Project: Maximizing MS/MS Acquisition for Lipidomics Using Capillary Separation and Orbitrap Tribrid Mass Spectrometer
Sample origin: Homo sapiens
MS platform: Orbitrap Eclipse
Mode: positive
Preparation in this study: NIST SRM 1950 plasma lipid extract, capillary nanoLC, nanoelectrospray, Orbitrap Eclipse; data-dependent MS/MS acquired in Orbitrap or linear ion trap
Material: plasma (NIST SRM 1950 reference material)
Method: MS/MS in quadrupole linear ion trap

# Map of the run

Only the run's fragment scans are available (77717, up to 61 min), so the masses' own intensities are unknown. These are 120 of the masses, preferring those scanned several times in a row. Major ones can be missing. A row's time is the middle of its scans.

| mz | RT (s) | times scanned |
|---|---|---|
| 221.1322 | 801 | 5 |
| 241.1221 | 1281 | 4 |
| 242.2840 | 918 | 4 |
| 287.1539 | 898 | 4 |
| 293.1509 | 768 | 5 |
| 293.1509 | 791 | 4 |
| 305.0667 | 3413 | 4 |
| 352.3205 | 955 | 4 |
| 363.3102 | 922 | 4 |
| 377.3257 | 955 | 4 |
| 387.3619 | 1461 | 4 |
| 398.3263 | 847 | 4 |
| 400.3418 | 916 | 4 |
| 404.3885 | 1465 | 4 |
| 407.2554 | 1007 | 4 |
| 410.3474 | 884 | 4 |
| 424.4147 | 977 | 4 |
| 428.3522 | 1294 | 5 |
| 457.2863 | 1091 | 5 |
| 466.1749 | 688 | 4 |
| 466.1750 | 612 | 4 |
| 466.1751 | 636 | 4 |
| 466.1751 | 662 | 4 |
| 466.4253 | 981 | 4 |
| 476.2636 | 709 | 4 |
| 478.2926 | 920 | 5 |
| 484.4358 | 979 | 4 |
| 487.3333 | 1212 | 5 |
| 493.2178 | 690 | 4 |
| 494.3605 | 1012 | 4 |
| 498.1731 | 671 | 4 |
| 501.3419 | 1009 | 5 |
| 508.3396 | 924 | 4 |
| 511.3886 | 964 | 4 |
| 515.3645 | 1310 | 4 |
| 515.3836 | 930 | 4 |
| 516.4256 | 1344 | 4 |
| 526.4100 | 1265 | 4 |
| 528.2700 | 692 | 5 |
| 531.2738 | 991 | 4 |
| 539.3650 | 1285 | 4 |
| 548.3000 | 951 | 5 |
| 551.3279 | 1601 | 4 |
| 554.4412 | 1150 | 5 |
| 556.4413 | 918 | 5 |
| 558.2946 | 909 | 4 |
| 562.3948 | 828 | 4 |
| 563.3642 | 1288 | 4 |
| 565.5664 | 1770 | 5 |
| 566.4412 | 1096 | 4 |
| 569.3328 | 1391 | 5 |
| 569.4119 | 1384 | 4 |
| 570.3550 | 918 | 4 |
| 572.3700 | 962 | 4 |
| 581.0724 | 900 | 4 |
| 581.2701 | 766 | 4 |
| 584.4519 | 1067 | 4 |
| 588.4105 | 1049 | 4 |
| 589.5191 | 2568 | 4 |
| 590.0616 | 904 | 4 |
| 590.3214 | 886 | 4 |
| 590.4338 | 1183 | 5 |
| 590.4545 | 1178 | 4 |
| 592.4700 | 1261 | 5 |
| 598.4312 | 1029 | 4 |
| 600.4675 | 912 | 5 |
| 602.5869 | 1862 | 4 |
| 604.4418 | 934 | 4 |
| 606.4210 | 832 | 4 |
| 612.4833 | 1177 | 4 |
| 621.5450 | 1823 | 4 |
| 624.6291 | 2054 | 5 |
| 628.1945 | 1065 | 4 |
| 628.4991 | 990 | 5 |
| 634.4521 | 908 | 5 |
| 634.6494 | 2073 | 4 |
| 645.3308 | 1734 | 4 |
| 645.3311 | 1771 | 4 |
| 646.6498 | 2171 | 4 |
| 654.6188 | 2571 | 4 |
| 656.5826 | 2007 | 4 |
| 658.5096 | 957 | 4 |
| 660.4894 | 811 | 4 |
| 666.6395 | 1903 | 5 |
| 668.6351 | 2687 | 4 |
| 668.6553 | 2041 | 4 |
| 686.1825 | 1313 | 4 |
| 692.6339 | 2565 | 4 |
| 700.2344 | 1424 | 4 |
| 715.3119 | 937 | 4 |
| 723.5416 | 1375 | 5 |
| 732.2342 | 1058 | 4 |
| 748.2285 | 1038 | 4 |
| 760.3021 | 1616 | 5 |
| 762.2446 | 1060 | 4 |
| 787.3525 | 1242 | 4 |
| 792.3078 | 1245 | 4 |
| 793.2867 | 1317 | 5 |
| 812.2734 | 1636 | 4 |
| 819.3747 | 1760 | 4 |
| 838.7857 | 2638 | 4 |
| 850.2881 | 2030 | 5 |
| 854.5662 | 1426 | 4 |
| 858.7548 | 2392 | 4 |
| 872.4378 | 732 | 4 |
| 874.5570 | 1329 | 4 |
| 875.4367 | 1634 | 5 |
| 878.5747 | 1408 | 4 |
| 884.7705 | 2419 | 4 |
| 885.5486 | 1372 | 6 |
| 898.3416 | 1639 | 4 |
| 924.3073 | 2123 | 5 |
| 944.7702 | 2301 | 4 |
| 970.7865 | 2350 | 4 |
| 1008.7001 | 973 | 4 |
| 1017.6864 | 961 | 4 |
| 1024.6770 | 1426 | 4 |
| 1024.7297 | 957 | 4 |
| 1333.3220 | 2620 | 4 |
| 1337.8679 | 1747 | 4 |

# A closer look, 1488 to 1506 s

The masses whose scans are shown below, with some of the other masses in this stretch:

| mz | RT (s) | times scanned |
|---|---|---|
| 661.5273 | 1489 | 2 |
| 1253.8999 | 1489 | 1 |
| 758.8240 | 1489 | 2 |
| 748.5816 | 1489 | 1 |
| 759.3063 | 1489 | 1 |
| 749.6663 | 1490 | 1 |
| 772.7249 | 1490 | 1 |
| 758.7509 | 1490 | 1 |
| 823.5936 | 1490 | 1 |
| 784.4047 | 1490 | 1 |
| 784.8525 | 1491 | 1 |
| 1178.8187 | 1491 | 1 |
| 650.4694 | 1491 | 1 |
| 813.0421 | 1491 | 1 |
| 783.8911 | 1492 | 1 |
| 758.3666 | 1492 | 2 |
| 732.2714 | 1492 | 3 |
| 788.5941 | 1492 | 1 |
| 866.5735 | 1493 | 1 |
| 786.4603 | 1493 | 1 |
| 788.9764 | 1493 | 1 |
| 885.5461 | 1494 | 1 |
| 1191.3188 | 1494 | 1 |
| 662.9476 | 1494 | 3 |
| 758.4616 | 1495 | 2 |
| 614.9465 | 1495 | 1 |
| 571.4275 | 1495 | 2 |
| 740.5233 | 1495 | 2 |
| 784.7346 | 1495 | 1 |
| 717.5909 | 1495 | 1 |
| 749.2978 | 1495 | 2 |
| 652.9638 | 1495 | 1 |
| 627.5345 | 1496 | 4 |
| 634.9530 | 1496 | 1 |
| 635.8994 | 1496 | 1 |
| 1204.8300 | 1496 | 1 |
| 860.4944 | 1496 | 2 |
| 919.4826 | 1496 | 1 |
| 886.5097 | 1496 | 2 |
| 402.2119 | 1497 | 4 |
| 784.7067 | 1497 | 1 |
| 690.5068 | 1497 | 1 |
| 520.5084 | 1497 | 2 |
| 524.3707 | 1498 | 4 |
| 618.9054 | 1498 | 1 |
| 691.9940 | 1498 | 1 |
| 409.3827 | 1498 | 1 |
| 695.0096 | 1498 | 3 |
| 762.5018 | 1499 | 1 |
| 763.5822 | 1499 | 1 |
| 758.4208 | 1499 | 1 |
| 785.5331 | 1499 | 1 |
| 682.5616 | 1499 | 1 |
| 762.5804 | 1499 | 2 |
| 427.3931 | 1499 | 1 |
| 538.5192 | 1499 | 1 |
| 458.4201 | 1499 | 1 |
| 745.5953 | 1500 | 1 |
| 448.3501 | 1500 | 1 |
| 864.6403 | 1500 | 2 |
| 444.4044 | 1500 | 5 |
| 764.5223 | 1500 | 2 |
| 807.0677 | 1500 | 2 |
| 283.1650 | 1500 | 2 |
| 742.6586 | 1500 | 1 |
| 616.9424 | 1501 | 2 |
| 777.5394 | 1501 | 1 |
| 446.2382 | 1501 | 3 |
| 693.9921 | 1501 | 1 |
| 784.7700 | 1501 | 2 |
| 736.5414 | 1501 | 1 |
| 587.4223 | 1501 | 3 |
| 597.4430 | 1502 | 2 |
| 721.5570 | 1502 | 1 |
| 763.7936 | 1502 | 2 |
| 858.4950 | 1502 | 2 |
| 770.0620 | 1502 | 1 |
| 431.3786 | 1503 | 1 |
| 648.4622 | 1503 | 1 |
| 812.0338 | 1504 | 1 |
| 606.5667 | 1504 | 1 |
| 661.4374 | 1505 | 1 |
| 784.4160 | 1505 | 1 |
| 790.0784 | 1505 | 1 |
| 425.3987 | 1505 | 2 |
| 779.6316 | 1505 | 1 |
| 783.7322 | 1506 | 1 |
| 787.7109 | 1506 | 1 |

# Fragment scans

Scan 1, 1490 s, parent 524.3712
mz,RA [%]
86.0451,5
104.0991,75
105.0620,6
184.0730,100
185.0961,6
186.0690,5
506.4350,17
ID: Fragment formulas: 185.0961 C13H13O+, 184.0730 C5H15NO4P+. The ion is C26H55NO7P+. Confidence 0.98.

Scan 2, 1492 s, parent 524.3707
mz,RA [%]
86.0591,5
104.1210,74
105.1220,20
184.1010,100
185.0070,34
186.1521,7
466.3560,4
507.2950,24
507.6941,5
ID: Best ion formula, uncertain: C26H55NO7P+.

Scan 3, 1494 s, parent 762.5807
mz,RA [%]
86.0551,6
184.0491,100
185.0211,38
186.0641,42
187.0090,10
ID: Best ion formula, uncertain: C45H81NO6P+. This ion alone may not settle the call. Confidence 0.52.

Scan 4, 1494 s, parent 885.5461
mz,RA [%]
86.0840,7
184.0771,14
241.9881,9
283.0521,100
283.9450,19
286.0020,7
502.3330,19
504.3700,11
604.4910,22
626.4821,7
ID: Likely formula C45H83O13P ([M+Na]+, ion C45H83NaO13P+). A better scan would help confirm this. Confidence 0.91.

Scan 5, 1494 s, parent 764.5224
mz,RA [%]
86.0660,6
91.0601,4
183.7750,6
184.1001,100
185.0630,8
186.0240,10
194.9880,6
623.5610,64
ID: Probably PA 40:7, C43H71O8P, as [M+NH4]+. Confidence 0.74.

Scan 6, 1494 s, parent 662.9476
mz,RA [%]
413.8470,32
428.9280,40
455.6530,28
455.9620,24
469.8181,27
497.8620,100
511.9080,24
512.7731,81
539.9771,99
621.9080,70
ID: Likely inorganic or metal-containing ion. Confidence 0.65.

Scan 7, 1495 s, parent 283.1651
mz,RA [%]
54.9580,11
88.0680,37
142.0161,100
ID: Best ion formula, uncertain: C14H23N2O4+. A better scan would help confirm this.

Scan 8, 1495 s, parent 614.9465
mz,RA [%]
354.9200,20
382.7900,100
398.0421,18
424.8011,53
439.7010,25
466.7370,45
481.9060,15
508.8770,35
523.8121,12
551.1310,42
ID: Likely inorganic or metal-containing ion. Confidence 0.65.

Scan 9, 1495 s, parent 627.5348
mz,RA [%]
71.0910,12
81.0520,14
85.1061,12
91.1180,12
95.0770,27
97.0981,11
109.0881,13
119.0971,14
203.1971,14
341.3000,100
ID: Best ion formula, uncertain: C41H71O4+. A better scan would help confirm this. Much of the strong signal is not assigned to this ion.

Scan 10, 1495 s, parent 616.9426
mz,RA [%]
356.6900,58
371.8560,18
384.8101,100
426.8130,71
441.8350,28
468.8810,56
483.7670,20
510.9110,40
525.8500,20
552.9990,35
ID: Likely inorganic or metal-containing ion. Confidence 0.65.

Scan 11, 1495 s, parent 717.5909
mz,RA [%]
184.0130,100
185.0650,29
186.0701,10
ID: Tentatively the lipid SM 35:1;O2 (C40H81N2O6P, [M+H]+). Confidence 0.55.

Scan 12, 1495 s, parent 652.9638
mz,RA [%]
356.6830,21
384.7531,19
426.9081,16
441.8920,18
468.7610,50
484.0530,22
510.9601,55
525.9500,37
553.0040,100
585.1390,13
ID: Likely inorganic or metal-containing ion. Confidence 0.65.

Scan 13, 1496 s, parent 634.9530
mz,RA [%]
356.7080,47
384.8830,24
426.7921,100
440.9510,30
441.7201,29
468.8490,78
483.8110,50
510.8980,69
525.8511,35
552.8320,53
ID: Likely inorganic or metal-containing ion. Confidence 0.65.

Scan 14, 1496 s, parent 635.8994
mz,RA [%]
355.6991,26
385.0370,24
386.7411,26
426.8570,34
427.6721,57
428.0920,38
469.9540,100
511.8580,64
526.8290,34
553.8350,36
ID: Likely inorganic or metal-containing ion. Confidence 0.65.

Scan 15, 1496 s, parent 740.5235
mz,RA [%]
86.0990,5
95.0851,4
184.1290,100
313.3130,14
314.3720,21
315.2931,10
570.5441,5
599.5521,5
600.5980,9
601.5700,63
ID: The ion is C41H75NO8P+. A better scan would help confirm this. Much of the strong signal is not assigned to this ion.

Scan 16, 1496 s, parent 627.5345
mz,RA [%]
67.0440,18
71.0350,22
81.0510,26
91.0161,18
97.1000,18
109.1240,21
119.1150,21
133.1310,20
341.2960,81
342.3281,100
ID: Best ion formula, uncertain: C41H71O4+. A better scan would help confirm this. Much of the strong signal is not assigned to this ion.

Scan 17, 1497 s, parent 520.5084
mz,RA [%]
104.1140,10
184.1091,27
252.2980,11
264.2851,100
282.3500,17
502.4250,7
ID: The ion is C34H66NO2+. A better scan would help confirm this. Much of the strong signal is not assigned to this ion.

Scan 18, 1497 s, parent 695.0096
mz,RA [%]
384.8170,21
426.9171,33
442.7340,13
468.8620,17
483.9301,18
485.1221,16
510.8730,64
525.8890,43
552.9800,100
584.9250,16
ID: Likely inorganic or metal-containing ion. Confidence 0.65.

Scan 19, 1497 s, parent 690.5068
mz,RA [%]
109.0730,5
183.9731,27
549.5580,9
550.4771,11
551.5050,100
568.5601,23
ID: The ion is C37H73NO8P+. A better scan would help confirm this.

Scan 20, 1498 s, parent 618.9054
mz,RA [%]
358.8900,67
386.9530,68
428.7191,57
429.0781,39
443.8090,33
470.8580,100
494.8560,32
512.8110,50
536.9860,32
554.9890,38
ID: Likely inorganic or metal-containing ion. Confidence 0.65.

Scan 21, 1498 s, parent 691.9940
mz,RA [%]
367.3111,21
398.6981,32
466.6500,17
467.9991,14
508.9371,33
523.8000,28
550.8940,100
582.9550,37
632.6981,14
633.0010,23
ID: Likely inorganic or metal-containing ion. Confidence 0.65.

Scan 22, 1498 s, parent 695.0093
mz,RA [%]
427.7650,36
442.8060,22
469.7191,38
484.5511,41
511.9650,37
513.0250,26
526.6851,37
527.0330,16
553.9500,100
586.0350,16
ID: Likely inorganic or metal-containing ion. Confidence 0.65.

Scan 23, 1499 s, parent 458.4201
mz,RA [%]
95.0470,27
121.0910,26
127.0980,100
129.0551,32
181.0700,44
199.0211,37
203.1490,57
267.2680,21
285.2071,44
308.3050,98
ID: Assigned product ions: 267.2680 C18H35O+, 129.0551 C6H9O3+. Best ion formula, uncertain: C27H56NO4+. Much of the strong signal is not assigned to this ion.

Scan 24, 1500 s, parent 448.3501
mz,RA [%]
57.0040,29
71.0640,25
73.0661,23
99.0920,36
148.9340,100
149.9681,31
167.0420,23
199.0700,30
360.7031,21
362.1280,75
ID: Unassigned.

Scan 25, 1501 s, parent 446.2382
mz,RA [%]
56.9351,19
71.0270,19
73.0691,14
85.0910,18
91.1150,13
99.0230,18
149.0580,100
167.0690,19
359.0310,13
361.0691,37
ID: Best ion formula, uncertain: C21H36NO9+. Much of the strong signal is not assigned to this ion.

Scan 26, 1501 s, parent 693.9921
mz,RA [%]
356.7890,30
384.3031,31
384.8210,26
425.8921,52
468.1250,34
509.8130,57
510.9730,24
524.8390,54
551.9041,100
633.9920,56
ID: Likely inorganic or metal-containing ion. Confidence 0.65.

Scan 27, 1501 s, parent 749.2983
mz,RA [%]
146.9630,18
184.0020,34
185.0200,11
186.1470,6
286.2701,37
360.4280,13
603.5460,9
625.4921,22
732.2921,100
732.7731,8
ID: Best ion formula, uncertain: C35H50NaO16+.

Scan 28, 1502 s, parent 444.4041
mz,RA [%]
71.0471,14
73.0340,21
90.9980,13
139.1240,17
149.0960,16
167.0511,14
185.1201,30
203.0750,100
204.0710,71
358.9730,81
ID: Best ion formula, uncertain: C26H54NO4+. Much of the strong signal is not assigned to this ion.

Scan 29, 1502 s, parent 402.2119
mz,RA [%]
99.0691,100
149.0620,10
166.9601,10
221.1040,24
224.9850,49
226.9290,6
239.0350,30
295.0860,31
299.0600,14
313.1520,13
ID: Best ion formula, uncertain: C19H32NO8+. A better scan would help confirm this.

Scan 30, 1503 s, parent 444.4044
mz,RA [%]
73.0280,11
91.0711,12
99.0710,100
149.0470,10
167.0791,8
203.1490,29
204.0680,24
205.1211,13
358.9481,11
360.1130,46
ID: Best ion formula, uncertain: C26H54NO4+. Much of the strong signal is not assigned to this ion.

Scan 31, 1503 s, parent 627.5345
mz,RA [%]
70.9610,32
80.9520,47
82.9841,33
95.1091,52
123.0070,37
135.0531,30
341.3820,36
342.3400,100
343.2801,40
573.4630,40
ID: The ion is C41H71O4+. A better scan would help confirm this. Much of the strong signal is not assigned to this ion.

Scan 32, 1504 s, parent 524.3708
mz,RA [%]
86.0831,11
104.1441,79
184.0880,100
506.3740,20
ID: The ion is C26H55NO7P+.

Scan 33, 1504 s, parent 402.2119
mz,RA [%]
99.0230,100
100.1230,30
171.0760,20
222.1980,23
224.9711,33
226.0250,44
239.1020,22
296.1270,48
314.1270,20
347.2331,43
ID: Best ion formula, uncertain: C19H32NO8+. Much of the strong signal is not assigned to this ion.

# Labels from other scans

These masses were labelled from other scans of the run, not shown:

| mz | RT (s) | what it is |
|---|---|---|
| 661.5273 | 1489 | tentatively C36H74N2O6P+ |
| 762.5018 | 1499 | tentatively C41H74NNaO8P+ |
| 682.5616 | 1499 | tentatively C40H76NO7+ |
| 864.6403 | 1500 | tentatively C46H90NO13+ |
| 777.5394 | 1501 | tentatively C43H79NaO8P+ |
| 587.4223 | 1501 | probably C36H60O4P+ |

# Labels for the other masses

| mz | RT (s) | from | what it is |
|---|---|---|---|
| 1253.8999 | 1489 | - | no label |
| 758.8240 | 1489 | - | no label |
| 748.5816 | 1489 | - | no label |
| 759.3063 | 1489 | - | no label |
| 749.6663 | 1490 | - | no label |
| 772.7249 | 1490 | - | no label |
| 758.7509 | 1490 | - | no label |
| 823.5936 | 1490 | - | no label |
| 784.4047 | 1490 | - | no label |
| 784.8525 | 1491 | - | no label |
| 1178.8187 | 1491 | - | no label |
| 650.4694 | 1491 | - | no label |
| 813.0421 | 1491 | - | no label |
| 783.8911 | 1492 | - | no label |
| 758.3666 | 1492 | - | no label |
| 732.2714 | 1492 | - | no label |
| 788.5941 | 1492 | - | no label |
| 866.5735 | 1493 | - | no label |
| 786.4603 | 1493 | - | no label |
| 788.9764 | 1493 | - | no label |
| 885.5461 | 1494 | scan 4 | probably C45H83O13P [M+Na]+ |
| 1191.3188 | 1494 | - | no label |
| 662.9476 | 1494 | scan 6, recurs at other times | probably an inorganic or metal-containing ion (perhaps background, or a peak's tail) |
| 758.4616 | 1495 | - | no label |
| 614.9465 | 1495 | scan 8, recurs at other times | probably an inorganic or metal-containing ion (perhaps background, or a peak's tail) |
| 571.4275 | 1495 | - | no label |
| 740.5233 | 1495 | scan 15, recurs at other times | probably C41H75NO8P+ (the spectrum may be mixed) (perhaps background, or a peak's tail) |
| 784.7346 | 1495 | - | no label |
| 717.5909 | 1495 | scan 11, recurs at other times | tentatively SM 35:1;O2, C40H81N2O6P [M+H]+ (perhaps background, or a peak's tail) |
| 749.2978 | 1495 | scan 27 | tentatively C35H50NaO16+ |
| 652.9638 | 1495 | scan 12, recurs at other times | probably an inorganic or metal-containing ion (perhaps background, or a peak's tail) |
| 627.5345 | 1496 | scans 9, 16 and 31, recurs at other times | tentatively C41H71O4+ (the spectrum may be mixed) (perhaps background, or a peak's tail) |
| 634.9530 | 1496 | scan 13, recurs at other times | probably an inorganic or metal-containing ion (perhaps background, or a peak's tail) |
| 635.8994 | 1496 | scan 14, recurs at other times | probably an inorganic or metal-containing ion (perhaps background, or a peak's tail) |
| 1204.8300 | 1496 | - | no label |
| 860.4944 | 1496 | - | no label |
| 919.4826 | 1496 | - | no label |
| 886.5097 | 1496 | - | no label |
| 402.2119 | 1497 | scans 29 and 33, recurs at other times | tentatively C19H32NO8+ (perhaps background, or a peak's tail) |
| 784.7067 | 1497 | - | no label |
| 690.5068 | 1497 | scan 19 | probably C37H73NO8P+ |
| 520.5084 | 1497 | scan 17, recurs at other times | probably C34H66NO2+ (the spectrum may be mixed) (perhaps background, or a peak's tail) |
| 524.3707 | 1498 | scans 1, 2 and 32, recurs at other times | C26H55NO7P+ (perhaps background, or a peak's tail) |
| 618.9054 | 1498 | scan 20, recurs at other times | probably an inorganic or metal-containing ion (perhaps background, or a peak's tail) |
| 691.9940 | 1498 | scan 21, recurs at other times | probably an inorganic or metal-containing ion (perhaps background, or a peak's tail) |
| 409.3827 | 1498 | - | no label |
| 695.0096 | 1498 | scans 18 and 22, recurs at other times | probably an inorganic or metal-containing ion (perhaps background, or a peak's tail) |
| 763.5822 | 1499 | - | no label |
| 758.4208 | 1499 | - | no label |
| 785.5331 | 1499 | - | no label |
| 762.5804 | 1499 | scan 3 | tentatively C45H81NO6P+ |
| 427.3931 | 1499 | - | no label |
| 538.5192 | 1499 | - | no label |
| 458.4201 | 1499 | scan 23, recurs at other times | tentatively C27H56NO4+ (the spectrum may be mixed) (perhaps background, or a peak's tail) |
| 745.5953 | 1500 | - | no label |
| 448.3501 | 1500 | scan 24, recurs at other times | no label (perhaps background, or a peak's tail) |
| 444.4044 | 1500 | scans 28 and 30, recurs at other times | tentatively C26H54NO4+ (the spectrum may be mixed) (perhaps background, or a peak's tail) |
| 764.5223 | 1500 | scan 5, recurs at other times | likely PA 40:7, C43H71O8P [M+NH4]+ (perhaps background, or a peak's tail) |
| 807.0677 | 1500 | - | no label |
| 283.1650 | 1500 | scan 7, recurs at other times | tentatively C14H23N2O4+ (perhaps background, or a peak's tail) |
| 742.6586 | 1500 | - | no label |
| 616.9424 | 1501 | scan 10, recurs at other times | probably an inorganic or metal-containing ion (perhaps background, or a peak's tail) |
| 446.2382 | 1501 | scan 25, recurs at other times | tentatively C21H36NO9+ (the spectrum may be mixed) (perhaps background, or a peak's tail) |
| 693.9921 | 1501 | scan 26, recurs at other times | probably an inorganic or metal-containing ion (perhaps background, or a peak's tail) |
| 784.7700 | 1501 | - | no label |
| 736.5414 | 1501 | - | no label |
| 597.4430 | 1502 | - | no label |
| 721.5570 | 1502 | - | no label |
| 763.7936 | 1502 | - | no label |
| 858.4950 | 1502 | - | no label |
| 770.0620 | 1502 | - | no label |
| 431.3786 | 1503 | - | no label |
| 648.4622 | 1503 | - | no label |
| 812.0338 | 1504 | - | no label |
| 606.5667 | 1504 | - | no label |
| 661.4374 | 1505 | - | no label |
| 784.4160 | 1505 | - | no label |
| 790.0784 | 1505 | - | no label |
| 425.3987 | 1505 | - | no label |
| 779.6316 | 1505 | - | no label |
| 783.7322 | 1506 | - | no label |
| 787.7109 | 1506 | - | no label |